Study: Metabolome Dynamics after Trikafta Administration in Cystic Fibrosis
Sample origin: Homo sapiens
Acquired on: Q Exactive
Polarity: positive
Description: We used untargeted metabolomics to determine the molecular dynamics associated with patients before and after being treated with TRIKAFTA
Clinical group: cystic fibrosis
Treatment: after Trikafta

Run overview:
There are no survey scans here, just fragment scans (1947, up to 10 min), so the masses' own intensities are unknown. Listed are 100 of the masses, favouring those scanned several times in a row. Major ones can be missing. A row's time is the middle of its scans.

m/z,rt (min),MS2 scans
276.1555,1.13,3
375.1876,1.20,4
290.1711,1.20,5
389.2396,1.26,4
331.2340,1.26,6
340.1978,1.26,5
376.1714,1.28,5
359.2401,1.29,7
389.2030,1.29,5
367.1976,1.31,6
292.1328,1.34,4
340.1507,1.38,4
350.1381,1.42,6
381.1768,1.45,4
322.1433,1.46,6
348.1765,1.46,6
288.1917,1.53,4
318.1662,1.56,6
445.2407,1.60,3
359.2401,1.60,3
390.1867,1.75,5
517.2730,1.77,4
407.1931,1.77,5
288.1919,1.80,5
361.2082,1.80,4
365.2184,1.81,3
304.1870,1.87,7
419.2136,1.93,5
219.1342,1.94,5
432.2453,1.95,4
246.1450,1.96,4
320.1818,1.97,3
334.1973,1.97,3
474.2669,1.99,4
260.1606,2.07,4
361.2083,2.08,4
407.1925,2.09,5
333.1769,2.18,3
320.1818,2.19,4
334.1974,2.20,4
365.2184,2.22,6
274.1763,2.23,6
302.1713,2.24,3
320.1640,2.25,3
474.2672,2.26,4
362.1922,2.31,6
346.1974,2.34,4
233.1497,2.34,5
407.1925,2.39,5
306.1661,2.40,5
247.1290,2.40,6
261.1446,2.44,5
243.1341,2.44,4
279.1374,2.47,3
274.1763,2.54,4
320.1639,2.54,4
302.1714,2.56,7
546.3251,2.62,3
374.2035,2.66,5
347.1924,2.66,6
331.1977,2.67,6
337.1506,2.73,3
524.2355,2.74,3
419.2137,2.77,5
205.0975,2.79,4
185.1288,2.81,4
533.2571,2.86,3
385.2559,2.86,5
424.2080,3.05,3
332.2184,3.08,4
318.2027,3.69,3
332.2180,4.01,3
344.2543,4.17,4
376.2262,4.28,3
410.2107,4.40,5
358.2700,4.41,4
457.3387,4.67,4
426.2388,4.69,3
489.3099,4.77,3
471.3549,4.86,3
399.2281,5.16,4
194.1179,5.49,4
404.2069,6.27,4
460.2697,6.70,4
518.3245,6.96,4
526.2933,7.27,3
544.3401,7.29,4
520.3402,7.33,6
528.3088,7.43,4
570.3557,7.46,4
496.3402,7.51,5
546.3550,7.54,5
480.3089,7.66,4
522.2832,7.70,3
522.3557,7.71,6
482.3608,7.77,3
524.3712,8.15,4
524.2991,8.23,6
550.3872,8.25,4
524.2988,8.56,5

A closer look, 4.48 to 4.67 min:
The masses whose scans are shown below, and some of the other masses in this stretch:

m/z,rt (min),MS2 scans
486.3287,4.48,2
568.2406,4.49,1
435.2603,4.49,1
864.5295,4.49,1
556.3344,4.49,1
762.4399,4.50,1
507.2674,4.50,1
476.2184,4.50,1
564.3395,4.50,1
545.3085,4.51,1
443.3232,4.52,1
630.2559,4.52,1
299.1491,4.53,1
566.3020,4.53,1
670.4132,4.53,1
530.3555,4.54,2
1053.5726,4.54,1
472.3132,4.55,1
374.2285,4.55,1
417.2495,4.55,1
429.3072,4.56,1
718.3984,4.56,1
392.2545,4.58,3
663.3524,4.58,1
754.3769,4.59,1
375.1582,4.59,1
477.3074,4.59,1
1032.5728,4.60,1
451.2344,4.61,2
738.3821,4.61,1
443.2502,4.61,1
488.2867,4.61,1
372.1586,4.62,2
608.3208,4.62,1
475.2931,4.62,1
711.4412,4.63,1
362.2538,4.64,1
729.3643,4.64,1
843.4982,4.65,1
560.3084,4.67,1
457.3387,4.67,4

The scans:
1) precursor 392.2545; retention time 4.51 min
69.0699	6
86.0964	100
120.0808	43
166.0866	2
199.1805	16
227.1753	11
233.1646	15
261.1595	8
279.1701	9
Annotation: Assigned ions: 199.1805 C11H23N2O+, 120.0808 C8H10N+, 86.0964 C5H12N+. Tentatively Leu-Leu-Phe, CC(C)CC(N)C(=O)NC(CC(C)C)C(=O)NC(Cc1ccccc1)C(=O)O or a related isomer (C21H33N3O4, [M+H]+). Likely class: Polypeptides.
Chance of each structure for C21H33N3O4 [M+H]+:
- 0.21 Leu-Leu-Phe, CC(C)CC(N)C(=O)NC(CC(C)C)C(=O)NC(Cc1ccccc1)C(=O)O
- 0.05 Ile-Leu-Phe, CCC(C)C(N)C(=O)NC(CC(C)C)C(=O)NC(Cc1ccccc1)C(=O)O
- 0.05 Leu-Ile-Phe, CCC(C)C(NC(=O)C(N)CC(C)C)C(=O)NC(Cc1ccccc1)C(=O)O
- 0.04 Ile-Ile-Phe, CCC(C)C(N)C(=O)NC(C(=O)NC(Cc1ccccc1)C(=O)O)C(C)CC
- 0.65 something else

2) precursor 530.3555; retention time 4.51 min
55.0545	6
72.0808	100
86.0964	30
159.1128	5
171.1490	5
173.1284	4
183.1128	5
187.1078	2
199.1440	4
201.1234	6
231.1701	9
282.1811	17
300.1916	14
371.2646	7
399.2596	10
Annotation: Peaks explained: 86.0964 C5H12N+, 72.0808 C4H10N+. Likely formula C25H47N5O7 ([M+H]+, ion C25H48N5O7+).
Chance of each structure for C25H47N5O7 [M+H]+:
- 0.10 CCC(C)C(NC(=O)C(NC(=O)C(NC(=O)C(NC(=O)C(N)C(C)C)C(C)O)C(C)C)C(C)C)C(=O)O (in silico)
- 0.04 CCC(C)C(NC(=O)C(CO)NC(=O)C(CC(C)C)NC(=O)C(N)C(C)C)C(=O)NC(C(=O)O)C(C)C
- 0.03 CCC(C)C(NC(=O)C(CO)NC(=O)C(N)C(C)C)C(=O)NC(C(=O)NC(C(=O)O)C(C)C)C(C)CC (in silico)
- 0.83 something else

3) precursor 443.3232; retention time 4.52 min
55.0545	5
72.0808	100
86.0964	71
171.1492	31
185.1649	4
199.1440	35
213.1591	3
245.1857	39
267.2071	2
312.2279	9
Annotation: Likely formula C22H42N4O5 ([M+H]+, ion C22H43N4O5+).

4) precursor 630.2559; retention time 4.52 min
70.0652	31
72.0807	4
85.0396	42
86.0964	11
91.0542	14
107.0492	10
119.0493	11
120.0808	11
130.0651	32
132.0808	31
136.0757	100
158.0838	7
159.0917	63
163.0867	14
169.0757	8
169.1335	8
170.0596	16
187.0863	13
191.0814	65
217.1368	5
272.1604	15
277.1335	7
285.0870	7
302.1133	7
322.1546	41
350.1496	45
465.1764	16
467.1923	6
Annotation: Likely formula C33H35N5O8 ([M+H]+, ion C33H36N5O8+). Likely class: Polypeptides.
Chance of each structure for C33H35N5O8 [M+H]+:
- 0.23 NC(Cc1ccc(O)cc1)C(=O)NC(Cc1c[nH]c2ccccc12)C(=O)NC(CC(=O)O)C(=O)NC(Cc1ccccc1)C(=O)O (in silico)
- 0.77 something else

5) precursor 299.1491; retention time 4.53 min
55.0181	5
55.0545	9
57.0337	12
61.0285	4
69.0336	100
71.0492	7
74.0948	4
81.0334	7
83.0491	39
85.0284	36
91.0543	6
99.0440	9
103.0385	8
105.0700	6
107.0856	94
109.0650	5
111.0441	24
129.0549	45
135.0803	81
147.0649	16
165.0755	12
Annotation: Likely formula C15H22O6 ([M+H]+, ion C15H23O6+).
Chance of each structure for C15H22O6 [M+H]+:
- 0.14 Cc1ccc(C2OCC(O)C(C(O)C(O)CO)O2)cc1C
- 0.11 Cc1ccc(C2OC(CO)C(O)C(C(O)CO)O2)cc1C
- 0.05 Cc1ccc(C2OCC(O)C(C(O)C(O)CO)O2)c(C)c1
- 0.70 something else

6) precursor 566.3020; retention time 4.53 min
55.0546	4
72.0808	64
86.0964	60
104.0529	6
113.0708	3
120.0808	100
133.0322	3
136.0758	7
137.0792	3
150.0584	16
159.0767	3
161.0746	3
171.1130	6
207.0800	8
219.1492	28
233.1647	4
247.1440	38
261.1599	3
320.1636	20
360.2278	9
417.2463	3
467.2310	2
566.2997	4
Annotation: Ion formula probably C27H44N5O6S+.
Chance of each structure for C27H43N5O6S [M+H]+:
- 0.07 CSCCC(NC(=O)C(CC(C)C)NC(=O)CNC(=O)C(NC(=O)C(N)Cc1ccccc1)C(C)C)C(=O)O
- 0.05 CCC(C)C(N)C(=O)NC(Cc1ccccc1)C(=O)NC(C(=O)NCC(=O)NC(CCSC)C(=O)O)C(C)C (in silico)
- 0.88 something else

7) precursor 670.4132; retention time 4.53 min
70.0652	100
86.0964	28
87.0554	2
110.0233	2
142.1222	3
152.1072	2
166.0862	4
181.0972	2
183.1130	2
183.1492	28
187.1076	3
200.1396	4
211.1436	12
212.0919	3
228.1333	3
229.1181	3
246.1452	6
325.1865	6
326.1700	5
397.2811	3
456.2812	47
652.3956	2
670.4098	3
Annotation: Likely formula C31H55N7O9 ([M+H]+, ion C31H56N7O9+).

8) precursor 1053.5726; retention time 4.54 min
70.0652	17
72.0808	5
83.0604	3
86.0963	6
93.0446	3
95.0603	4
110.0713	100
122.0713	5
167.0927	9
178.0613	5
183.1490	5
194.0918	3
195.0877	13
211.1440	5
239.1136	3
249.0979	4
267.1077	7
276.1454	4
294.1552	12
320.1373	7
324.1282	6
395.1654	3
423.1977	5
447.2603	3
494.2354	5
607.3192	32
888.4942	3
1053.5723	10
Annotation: Fragments with one fitting formula: 167.0927 C7H11N4O+, 122.0713 C6H8N3+, 110.0713 C5H8N3+, 86.0963 C5H12N+, 70.0652 C4H8N+. No formula scored well. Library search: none.

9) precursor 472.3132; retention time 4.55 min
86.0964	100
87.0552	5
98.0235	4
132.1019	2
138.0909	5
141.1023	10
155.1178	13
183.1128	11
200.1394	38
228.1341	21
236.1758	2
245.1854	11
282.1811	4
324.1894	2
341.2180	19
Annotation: Peaks explained: 341.2180 C16H29N4O4+, 245.1854 C12H25N2O3+, 228.1341 C10H18N3O3+, 200.1394 C9H18N3O2+, 155.1178 C8H15N2O+, 86.0964 C5H12N+. Likely formula C22H41N5O6 ([M+H]+, ion C22H42N5O6+).

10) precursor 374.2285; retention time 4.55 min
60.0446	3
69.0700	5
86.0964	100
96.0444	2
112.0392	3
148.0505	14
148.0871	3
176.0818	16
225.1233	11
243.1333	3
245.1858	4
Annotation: Tentatively CC(C)CC(NC(=O)C(CC(C)C)NC(=O)CCC(N)C(=O)O)C(=O)O or a related isomer (C17H31N3O6, [M+H]+). Likely class: Carboxylic acids and derivatives.
Chance of each structure for C17H31N3O6 [M+H]+:
- 0.41 CC(C)CC(NC(=O)C(CC(C)C)NC(=O)CCC(N)C(=O)O)C(=O)O
- 0.04 CCCCC(NC(=O)C(CC(C)C)NC(=O)CCC(N)C(=O)O)C(=O)O
- 0.55 something else

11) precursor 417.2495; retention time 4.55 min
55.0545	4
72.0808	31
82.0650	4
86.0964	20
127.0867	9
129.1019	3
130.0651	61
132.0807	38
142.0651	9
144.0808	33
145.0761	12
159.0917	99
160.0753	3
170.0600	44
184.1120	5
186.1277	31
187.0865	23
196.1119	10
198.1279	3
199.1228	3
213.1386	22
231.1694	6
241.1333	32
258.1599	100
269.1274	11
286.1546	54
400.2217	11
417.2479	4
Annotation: Losses from the precursor: NH3 to 400.2217. Assigned ions: 258.1599 C15H20N3O+, 159.0917 C10H11N2+. Tentatively CCC(C)C(NC(=O)C(NC(=O)C(N)Cc1c[nH]c2ccccc12)C(C)C)C(=O)O or a related isomer (C22H32N4O4, [M+H]+).
Chance of each structure for C22H32N4O4 [M+H]+:
- 0.37 CCC(C)C(NC(=O)C(NC(=O)C(N)Cc1c[nH]c2ccccc12)C(C)C)C(=O)O
- 0.17 CC(C)CC(NC(=O)C(NC(=O)C(N)Cc1c[nH]c2ccccc12)C(C)C)C(=O)O
- 0.46 something else

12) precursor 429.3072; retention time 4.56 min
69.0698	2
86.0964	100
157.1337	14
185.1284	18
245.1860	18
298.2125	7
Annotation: Likely formula C21H40N4O5 ([M+H]+, ion C21H41N4O5+). Likely class: Polypeptides.
Chance of each structure for C21H40N4O5 [M+H]+:
- 0.09 CC(C)CC(NC(=O)C(CC(C)C)NC(=O)C(CC(C)C)NC(=O)C(C)N)C(=O)O (in silico)
- 0.03 CCC(C)C(NC(=O)C(CC(C)C)NC(=O)C(CC(C)C)NC(=O)C(C)N)C(=O)O (in silico)
- 0.88 something else

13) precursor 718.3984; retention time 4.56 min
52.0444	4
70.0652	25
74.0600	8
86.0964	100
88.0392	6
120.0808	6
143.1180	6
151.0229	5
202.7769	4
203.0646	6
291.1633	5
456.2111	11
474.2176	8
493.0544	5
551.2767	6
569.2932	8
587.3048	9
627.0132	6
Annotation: Fragments with one fitting formula: 143.1180 C7H15N2O+, 88.0392 C3H6NO2+, 86.0964 C5H12N+, 74.0600 C3H8NO+, 70.0652 C4H8N+. No formula scored well. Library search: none.

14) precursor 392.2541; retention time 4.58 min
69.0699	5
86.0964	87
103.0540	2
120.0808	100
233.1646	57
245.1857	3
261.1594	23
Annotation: Tentatively Phe-Leu-Ile, CCC(C)C(NC(=O)C(CC(C)C)NC(=O)C(N)Cc1ccccc1)C(=O)O or a related isomer (C21H33N3O4, [M+H]+). Likely class: Polypeptides.

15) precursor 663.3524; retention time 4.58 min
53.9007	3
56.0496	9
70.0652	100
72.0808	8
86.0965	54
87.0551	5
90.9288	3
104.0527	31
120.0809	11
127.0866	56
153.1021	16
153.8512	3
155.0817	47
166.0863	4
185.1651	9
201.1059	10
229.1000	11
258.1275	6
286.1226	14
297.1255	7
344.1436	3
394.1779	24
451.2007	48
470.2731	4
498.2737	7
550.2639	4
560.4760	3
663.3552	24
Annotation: Fragments with one fitting formula: 155.0817 C7H11N2O2+, 153.1021 C8H13N2O+, 127.0866 C6H11N2O+, 86.0965 C5H12N+, 70.0652 C4H8N+. No formula scored well. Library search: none.

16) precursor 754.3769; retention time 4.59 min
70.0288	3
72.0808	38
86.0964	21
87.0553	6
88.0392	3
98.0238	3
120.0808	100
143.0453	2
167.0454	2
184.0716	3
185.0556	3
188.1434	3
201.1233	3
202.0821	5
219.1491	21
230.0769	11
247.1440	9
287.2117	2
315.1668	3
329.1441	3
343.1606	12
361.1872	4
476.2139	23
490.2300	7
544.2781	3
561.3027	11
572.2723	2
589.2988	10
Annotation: Likely formula C37H51N7O10 ([M+H]+, ion C37H52N7O10+).

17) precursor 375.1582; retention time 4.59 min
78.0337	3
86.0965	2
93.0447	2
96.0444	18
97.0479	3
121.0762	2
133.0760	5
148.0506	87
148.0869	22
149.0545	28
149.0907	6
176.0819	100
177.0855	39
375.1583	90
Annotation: Fragments with one fitting formula: 148.0869 C8H10N3+, 133.0760 C8H9N2+, 96.0444 C5H6NO+. No formula scored well. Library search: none.

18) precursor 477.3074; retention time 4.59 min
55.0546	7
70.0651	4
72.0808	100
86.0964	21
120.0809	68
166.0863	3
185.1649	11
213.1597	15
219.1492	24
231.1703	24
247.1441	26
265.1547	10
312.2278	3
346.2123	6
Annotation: Likely formula C25H40N4O5 ([M+H]+, ion C25H41N4O5+).
Chance of each structure for C25H40N4O5 [M+H]+:
- 0.11 CC(C)CC(NC(=O)C(NC(=O)C(NC(=O)C(N)Cc1ccccc1)C(C)C)C(C)C)C(=O)O (in silico)
- 0.03 CCC(C)C(NC(=O)C(NC(=O)C(NC(=O)C(N)Cc1ccccc1)C(C)C)C(C)C)C(=O)O (in silico)
- 0.86 something else

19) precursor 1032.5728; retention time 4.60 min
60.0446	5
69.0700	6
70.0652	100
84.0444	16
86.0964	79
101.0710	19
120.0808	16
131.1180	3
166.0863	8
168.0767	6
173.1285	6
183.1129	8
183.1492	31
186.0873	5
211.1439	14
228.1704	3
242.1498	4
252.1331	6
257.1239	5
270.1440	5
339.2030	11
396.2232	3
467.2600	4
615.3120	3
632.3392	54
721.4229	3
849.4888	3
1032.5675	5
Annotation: Fragments with one fitting formula: 120.0808 C8H10N+, 101.0710 C4H9N2O+, 86.0964 C5H12N+, 84.0444 C4H6NO+, 70.0652 C4H8N+. No formula scored well. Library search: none.

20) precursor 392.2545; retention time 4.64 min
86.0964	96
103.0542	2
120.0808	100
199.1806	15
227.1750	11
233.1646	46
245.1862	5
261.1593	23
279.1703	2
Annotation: Likely formula C21H33N3O4 ([M+H]+, ion C21H34N3O4+). Likely class: Polypeptides.
Chance of each structure for C21H33N3O4 [M+H]+:
- 0.14 Leu-Leu-Phe, CC(C)CC(N)C(=O)NC(CC(C)C)C(=O)NC(Cc1ccccc1)C(=O)O
- 0.05 Ile-Leu-Phe, CCC(C)C(N)C(=O)NC(CC(C)C)C(=O)NC(Cc1ccccc1)C(=O)O
- 0.04 Ile-Ile-Phe, CCC(C)C(N)C(=O)NC(C(=O)NC(Cc1ccccc1)C(=O)O)C(C)CC
- 0.03 Leu-Ile-Phe, CCC(C)C(NC(=O)C(N)CC(C)C)C(=O)NC(Cc1ccccc1)C(=O)O
- 0.74 something else

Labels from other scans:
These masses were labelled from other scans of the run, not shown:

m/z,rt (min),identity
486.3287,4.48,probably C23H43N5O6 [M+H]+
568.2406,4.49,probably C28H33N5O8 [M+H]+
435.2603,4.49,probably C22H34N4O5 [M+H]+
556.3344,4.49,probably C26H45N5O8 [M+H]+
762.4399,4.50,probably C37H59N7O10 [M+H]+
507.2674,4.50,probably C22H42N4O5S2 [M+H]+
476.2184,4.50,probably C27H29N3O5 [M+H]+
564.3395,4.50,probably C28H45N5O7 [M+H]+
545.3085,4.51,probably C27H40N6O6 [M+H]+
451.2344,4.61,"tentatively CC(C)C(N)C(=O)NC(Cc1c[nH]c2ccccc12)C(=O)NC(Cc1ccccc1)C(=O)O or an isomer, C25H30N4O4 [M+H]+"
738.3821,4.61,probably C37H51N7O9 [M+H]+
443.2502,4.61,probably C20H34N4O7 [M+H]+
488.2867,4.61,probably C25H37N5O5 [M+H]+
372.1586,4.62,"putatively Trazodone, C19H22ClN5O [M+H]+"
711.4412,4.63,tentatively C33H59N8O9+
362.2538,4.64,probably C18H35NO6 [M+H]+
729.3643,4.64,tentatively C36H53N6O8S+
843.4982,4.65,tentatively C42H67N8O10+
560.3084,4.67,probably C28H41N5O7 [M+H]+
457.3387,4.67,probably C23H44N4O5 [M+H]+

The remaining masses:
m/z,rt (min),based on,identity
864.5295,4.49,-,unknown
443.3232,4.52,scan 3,probably C22H42N4O5 [M+H]+
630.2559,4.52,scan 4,probably C33H35N5O8 [M+H]+
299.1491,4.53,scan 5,probably C15H22O6 [M+H]+
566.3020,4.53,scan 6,tentatively C27H44N5O6S+
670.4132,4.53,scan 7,probably C31H55N7O9 [M+H]+
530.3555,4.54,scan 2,probably C25H47N5O7 [M+H]+
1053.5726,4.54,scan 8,unknown
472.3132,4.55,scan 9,probably C22H41N5O6 [M+H]+
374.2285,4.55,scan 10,"tentatively CC(C)CC(NC(=O)C(CC(C)C)NC(=O)CCC(N)C(=O)O)C(=O)O or an isomer, C17H31N3O6 [M+H]+"
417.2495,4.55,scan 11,"tentatively CCC(C)C(NC(=O)C(NC(=O)C(N)Cc1c[nH]c2ccccc12)C(C)C)C(=O)O or an isomer, C22H32N4O4 [M+H]+"
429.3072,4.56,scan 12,probably C21H40N4O5 [M+H]+
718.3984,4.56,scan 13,unknown
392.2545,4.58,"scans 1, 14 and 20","tentatively Leu-Leu-Phe or an isomer, C21H33N3O4 [M+H]+"
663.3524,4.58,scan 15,unknown
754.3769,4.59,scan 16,probably C37H51N7O10 [M+H]+
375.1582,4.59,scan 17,unknown
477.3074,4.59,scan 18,probably C25H40N4O5 [M+H]+
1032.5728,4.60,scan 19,unknown
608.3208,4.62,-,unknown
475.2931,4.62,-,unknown